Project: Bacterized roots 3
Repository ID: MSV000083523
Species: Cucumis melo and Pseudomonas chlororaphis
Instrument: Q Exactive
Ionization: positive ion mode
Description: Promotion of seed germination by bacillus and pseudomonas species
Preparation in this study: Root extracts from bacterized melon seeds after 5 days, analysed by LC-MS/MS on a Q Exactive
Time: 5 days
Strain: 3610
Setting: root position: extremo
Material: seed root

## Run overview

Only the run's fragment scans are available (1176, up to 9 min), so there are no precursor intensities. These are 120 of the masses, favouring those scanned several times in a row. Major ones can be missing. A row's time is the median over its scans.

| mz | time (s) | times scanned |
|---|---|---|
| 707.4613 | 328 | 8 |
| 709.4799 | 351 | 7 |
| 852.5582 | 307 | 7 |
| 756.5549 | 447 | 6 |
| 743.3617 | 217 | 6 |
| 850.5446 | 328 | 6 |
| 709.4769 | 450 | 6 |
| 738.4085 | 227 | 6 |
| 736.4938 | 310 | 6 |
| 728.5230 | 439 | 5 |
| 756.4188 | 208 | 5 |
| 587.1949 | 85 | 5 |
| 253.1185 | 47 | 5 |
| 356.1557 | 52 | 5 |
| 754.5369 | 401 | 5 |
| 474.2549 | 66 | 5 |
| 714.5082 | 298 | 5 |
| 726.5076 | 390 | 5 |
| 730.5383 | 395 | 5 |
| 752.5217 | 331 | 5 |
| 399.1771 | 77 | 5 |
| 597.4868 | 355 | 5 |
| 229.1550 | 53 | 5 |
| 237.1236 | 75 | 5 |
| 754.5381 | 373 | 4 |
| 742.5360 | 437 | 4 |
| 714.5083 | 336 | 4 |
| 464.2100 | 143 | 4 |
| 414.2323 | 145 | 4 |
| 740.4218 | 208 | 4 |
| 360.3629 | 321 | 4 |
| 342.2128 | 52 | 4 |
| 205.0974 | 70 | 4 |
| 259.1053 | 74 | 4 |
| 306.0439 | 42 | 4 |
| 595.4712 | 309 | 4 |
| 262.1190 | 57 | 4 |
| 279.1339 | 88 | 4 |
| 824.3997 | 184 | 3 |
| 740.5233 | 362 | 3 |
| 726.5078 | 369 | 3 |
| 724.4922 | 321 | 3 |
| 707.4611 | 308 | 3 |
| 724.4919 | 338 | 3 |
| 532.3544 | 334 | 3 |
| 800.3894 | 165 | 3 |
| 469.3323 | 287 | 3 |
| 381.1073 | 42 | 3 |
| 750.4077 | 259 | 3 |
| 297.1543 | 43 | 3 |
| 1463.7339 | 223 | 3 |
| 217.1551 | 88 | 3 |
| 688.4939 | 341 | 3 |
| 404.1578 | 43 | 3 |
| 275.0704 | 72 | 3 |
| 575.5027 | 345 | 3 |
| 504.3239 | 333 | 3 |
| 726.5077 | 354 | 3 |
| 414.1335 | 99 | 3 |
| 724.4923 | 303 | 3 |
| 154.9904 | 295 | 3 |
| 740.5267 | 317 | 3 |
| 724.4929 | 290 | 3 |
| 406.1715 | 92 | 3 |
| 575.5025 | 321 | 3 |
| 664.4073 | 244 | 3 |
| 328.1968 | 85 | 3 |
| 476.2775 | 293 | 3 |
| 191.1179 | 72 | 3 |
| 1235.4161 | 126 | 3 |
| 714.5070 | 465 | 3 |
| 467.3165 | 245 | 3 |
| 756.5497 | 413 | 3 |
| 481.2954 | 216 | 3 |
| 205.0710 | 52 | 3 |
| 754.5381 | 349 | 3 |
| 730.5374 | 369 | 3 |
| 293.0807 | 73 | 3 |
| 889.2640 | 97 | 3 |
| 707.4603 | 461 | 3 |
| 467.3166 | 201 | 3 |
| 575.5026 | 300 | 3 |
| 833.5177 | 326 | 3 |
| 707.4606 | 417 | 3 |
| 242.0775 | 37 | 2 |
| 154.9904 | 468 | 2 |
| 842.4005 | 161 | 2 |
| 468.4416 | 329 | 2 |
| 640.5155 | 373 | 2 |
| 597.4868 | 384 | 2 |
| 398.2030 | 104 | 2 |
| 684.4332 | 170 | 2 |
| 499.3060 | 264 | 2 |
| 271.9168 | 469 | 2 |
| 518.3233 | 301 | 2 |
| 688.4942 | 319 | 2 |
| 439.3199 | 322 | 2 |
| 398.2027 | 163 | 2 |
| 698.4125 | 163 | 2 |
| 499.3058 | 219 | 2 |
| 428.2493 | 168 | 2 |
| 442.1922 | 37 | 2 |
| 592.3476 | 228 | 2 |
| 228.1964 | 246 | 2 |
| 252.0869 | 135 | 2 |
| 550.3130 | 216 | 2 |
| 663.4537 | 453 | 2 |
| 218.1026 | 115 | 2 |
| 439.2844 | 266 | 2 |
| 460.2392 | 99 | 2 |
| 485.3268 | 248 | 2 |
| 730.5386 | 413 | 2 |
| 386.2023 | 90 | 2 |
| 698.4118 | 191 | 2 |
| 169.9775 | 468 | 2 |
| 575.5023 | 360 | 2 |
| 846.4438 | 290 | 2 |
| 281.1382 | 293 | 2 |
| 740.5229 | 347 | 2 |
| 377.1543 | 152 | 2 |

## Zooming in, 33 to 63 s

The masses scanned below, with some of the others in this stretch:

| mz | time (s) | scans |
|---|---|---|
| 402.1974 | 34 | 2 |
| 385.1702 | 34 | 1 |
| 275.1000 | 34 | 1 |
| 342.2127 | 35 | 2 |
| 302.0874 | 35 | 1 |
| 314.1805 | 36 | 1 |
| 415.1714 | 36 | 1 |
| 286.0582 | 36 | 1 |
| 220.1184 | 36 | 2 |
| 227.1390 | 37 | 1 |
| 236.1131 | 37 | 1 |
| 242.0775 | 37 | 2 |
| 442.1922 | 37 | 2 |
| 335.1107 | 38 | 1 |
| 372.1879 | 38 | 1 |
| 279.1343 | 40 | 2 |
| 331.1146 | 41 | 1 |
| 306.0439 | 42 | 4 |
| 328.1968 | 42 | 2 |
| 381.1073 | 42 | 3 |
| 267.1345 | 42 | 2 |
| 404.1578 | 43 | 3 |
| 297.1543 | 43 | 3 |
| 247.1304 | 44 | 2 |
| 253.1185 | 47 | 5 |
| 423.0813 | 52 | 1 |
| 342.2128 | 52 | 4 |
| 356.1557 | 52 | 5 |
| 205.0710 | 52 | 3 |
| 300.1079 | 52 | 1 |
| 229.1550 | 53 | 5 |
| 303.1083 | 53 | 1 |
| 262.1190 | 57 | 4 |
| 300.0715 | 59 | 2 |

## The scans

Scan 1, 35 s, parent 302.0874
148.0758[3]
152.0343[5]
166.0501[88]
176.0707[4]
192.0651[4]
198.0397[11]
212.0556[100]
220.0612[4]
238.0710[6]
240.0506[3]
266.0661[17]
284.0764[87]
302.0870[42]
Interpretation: C12H16NO8+; most likely C12H15NO8 as [M+H]+. No structure assigned. Confidence 0.97.
Peak assignments: 302.0870 C12H16NO8+ precursor | 284.0764 C12H14NO7+ (H2O lost) | 266.0661 C12H12NO6+ (2 H2O lost) | 238.0710 C11H12NO5+ (CH2O2 + H2O lost) | 220.0612 C11H10NO4+ | 212.0556 C9H10NO5+ (C3H6O3 lost) | 198.0397 C8H8NO5+ | 166.0501 C8H8NO3+ | 152.0343 C7H6NO3+

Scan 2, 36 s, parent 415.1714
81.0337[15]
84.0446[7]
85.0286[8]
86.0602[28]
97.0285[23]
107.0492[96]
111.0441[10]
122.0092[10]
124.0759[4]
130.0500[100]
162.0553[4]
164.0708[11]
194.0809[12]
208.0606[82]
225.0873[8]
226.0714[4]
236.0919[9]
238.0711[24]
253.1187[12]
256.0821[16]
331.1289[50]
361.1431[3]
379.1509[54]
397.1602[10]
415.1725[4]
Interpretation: C18H27N2O9+; most likely C18H26N2O9 as [M+H]+. No structure assigned. Confidence 0.96.
Peak assignments: 415.1725 C18H27N2O9+ precursor | 397.1602 C18H25N2O8+ (H2O lost) | 379.1509 C18H23N2O7+ (2 H2O lost) | 331.1289 C17H19N2O5+ | 256.0821 C11H14NO6+ | 253.1187 C12H17N2O4+ | 238.0711 C11H12NO5+ | 236.0919 C12H14NO4+ | 225.0873 C10H13N2O4+ | 208.0606 C10H10NO4+ | 194.0809 C10H12NO3+ | 164.0708 C9H10NO2+ | 130.0500 C5H8NO3+ | 124.0759 C7H10NO+ | 122.0092 C2H4NO5+ | 111.0441 C6H7O2+ | 107.0492 C7H7O+ | 97.0285 C5H5O2+ | 86.0602 C4H8NO+ | 85.0286 C4H5O2+ | 84.0446 C4H6NO+ | 81.0337 C5H5O+

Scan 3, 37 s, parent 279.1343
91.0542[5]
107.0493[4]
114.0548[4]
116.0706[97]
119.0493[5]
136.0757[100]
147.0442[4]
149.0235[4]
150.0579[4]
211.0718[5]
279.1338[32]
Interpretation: Putatively tyrosyl-proline (C14H18N2O4, [M+H]+): NC(Cc1ccc(O)cc1)C(=O)N1CCCC1C(=O)O Regioisomers cannot be ruled out by MS2.
Peak assignments: 279.1338 C14H19N2O4+ precursor | 147.0442 C9H7O2+ | 136.0757 C8H10NO+ tyrosine immonium | 119.0493 C8H7O+ | 116.0706 C5H10NO2+ from *N1CCCC1C(=O)O | 114.0548 C5H8NO2+ from *N1CCCC1C(=O)O | 91.0542 C7H7+ benzyl/tropylium

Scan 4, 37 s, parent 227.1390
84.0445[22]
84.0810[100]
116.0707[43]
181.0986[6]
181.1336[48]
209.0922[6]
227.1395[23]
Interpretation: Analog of gamma-L-Glutamyl-L-pipecolic acid (NC(CCC(=O)N1CCCCC1C(=O)O)C(=O)O); mass difference -31.9898, -O2. (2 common, 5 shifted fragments) Ion C11H19N2O3+, neutral C11H18N2O3. The scaffold is a hypothesis.
Peak assignments: 227.1395 C11H19N2O3+ precursor | 181.1336 C10H17N2O+ (CH2O2 lost) | 116.0707 C5H10NO2+ | 84.0810 C5H10N+ | 84.0445 C4H6NO+

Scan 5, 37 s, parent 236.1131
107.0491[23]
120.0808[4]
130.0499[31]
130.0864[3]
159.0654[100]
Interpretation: Composition C9H18NO6+; not identified further. Confidence 1.00.
Peak assignments: 159.0654 C7H11O4+ (C2H7NO2 lost) | 107.0491 C7H7O+

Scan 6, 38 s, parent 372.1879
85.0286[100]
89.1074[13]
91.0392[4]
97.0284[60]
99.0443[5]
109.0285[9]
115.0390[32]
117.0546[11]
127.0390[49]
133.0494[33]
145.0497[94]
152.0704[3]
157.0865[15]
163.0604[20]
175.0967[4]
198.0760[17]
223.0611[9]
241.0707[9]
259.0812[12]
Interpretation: C14H30NO10+; most likely C14H26O10 as [M+NH4]+. No structure assigned. Confidence 0.94. Class: Organooxygen compounds.
Peak assignments: 259.0812 C11H15O7+ | 241.0707 C11H13O6+ | 198.0760 C9H12NO4+ | 175.0967 C8H15O4+ | 163.0604 C6H11O5+ | 157.0865 C8H13O3+ | 145.0497 C6H9O4+ | 133.0494 C5H9O4+ | 127.0390 C6H7O3+ | 117.0546 C5H9O3+ | 115.0390 C5H7O3+ | 109.0285 C6H5O2+ | 99.0443 C5H7O2+ | 97.0284 C5H5O2+ | 85.0286 C4H5O2+
Ranked candidates for C14H26O10 [M+NH4]+: CCCOC1OC(COC2OCC(O)C(O)C2O)C(O)C(O)C1O: 0.17 | CC(C)OC1OC(COC2OCC(O)C(O)C2O)C(O)C(O)C1O: 0.04 | CC(C)OC1OC(COC2OCC(O)(CO)C2O)C(O)C(O)C1O: 0.03 | other: 0.76

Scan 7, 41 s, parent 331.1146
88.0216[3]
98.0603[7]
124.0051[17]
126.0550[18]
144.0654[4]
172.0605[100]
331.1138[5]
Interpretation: Tentative formulas, best first: C13H19N2O8+, score 0.53. Top candidate: [M+H]+ of C13H18N2O8. If C13H19N2O8+: peaks explained: 172.0605 C7H10NO4+, 126.0550 C6H8NO2+, 98.0603 C5H8NO+.

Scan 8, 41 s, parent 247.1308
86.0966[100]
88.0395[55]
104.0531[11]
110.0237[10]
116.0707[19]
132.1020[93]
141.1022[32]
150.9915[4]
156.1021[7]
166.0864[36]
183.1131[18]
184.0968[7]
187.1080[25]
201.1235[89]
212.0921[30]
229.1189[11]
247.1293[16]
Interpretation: Tentatively aspartylleucine, CC(C)CC(NC(=O)C(N)CC(=O)O)C(=O)O or a related isomer (C10H18N2O5, [M+H]+). Confidence 0.65.
Peak assignments: 247.1293 C10H19N2O5+ precursor | 229.1189 C10H17N2O4+ (H2O lost) | 212.0921 C10H14NO4+ (H2O + NH3 lost) | 201.1235 C9H17N2O3+ (CH2O2 lost) | 187.1080 C8H15N2O3+ (C2H4O2 lost) | 184.0968 C9H14NO3+ (CH5NO2 lost) | 183.1131 C9H15N2O2+ (CH2O2 + H2O lost) | 166.0864 C9H12NO2+ | 156.1021 C8H14NO2+ (C2H5NO3 lost) | 141.1022 C7H13N2O+ | 132.1020 C6H14NO2+ | 116.0707 C5H10NO2+ | 110.0237 C5H4NO2+ | 88.0395 C3H6NO2+ | 86.0966 C5H12N+

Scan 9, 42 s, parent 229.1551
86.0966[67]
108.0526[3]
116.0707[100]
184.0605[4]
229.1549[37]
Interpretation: Tentatively H-Ile-Pro-OH, CCC(C)C(N)C(=O)N1CCCC1C(=O)O or a related isomer (C11H20N2O3, [M+H]+). Confidence 0.55. Class: Carboxylic acids and derivatives.
Peak assignments: 229.1549 C11H21N2O3+ precursor | 116.0707 C5H10NO2+ | 86.0966 C5H12N+
Ranked candidates for C11H20N2O3 [M+H]+: H-Ile-Pro-OH, CCC(C)C(N)C(=O)N1CCCC1C(=O)O: 0.23 | Leucylproline, CC(C)CC(N)C(=O)N1CCCC1C(=O)O: 0.08 | other: 0.69

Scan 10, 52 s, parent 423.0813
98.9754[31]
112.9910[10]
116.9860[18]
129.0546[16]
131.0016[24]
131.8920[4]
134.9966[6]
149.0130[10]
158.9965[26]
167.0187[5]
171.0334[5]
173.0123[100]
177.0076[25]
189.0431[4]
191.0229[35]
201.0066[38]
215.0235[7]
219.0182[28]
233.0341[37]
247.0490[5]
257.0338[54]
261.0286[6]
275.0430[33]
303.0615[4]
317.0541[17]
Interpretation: Reads as metal adduct ion. Confidence 0.66.

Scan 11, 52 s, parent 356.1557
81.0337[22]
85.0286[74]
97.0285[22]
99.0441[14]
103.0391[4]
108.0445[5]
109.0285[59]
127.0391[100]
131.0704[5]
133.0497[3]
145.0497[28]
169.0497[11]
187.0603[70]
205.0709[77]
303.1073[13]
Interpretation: C13H26NO10+; most likely C13H22O10 as [M+NH4]+. No structure assigned. Confidence 0.98.
Peak assignments: 303.1073 C13H19O8+ (2 H2O + NH3 lost) | 205.0709 C8H13O6+ | 187.0603 C8H11O5+ | 169.0497 C8H9O4+ | 145.0497 C6H9O4+ | 131.0704 C6H11O3+ | 127.0391 C6H7O3+ | 109.0285 C6H5O2+ | 99.0441 C5H7O2+ | 97.0285 C5H5O2+ | 85.0286 C4H5O2+ | 81.0337 C5H5O+

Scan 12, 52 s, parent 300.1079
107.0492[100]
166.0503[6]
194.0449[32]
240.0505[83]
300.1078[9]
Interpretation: Composition C13H18NO7+; not identified further. Confidence 0.99. Class: Organooxygen compounds.
Peak assignments: 300.1078 C13H18NO7+ precursor | 240.0505 C10H10NO6+ (C3H8O lost) | 194.0449 C9H8NO4+ | 166.0503 C8H8NO3+ | 107.0492 C7H7O+

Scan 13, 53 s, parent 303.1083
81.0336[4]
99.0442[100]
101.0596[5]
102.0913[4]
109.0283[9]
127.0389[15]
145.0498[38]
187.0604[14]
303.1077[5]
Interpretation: Comes out with scan 11, and the two masses fit one molecule, C13H22O10, as [M+NH4]+ there and [M+H-2H2O]+ here. That would make the ion C13H19O8+.
Peak assignments: 303.1077 C13H19O8+ precursor | 187.0604 C8H11O5+ | 145.0498 C6H9O4+ | 127.0389 C6H7O3+ | 109.0283 C6H5O2+ | 101.0596 C5H9O2+ | 99.0442 C5H7O2+ | 81.0336 C5H5O+

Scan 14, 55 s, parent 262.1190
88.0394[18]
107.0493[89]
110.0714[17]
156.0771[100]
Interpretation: C13H16N3O3+; most likely C13H15N3O3 as [M+H]+. No structure assigned. Confidence 0.99. Class: Carboxylic acids and derivatives.
Peak assignments: 156.0771 C6H10N3O2+ | 110.0714 C5H8N3+ | 107.0493 C7H7O+ | 88.0394 C3H6NO2+

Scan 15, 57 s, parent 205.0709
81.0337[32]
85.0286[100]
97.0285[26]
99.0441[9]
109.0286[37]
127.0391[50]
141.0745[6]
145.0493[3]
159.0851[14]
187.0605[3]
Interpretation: Composition C8H13O6+; not identified further. Confidence 1.00.
Peak assignments: 127.0391 C6H7O3+ (C2H6O3 lost) | 109.0286 C6H5O2+ | 99.0441 C5H7O2+ | 97.0285 C5H5O2+ | 85.0286 C4H5O2+ | 81.0337 C5H5O+

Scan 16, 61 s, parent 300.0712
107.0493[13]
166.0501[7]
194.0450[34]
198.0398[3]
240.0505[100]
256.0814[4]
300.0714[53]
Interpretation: Tentative composition C12H14NO8+. Confidence 0.66.
Peak assignments: 300.0714 C12H14NO8+ precursor | 240.0505 C10H10NO6+ (C2H4O2 lost) | 194.0450 C9H8NO4+ | 166.0501 C8H8NO3+ | 107.0493 C7H7O+

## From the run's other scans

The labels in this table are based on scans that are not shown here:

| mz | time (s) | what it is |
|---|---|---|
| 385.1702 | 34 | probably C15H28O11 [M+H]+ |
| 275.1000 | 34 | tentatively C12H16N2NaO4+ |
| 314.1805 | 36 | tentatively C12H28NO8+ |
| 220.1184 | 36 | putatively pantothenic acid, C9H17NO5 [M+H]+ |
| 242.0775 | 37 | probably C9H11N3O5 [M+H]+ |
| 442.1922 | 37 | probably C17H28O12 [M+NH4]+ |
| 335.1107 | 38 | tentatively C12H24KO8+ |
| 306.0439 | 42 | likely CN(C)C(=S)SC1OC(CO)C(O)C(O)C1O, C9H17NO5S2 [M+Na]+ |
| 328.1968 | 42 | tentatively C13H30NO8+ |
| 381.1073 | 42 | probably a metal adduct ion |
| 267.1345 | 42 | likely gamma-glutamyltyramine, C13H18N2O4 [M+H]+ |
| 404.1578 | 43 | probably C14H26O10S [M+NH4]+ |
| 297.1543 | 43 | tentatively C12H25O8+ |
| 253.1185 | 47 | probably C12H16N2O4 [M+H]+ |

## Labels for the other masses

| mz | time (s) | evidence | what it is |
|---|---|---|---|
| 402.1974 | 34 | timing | probably [M+NH4]+ of the molecule that gives 385.1702 (C15H28O11) |
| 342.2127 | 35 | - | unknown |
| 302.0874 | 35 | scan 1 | probably C12H15NO8 [M+H]+ |
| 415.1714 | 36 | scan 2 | probably C18H26N2O9 [M+H]+ |
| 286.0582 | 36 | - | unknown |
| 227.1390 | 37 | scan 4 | C11H19N2O3+ |
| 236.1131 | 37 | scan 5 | C9H18NO6+ |
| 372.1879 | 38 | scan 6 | probably C14H26O10 [M+NH4]+ |
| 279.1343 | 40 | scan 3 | putatively tyrosyl-proline, C14H18N2O4 [M+H]+ |
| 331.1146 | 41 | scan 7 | unknown |
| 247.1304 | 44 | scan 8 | tentatively aspartylleucine or an isomer, C10H18N2O5 [M+H]+ |
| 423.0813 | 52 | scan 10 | probably a metal adduct ion |
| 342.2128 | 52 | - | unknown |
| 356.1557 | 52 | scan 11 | probably C13H22O10 [M+NH4]+ |
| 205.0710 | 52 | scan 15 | C8H13O6+ |
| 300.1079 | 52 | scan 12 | C13H18NO7+ |
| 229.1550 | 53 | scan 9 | tentatively H-Ile-Pro-OH or an isomer, C11H20N2O3 [M+H]+ |
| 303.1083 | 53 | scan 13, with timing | probably [M+H-2H2O]+ of the molecule that gives 356.1557 (C13H22O10) |
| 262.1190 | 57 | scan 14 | probably C13H15N3O3 [M+H]+ |
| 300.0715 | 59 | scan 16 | tentatively C12H14NO8+ |

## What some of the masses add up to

- At 34 s, 2 masses probably come from one molecule, C15H28O11: 385.1702 [M+H]+ and 402.1974 [M+NH4]+.
- At 52 s, 2 masses probably come from one molecule, C13H22O10: 356.1557 [M+NH4]+ and 303.1083 [M+H-2H2O]+.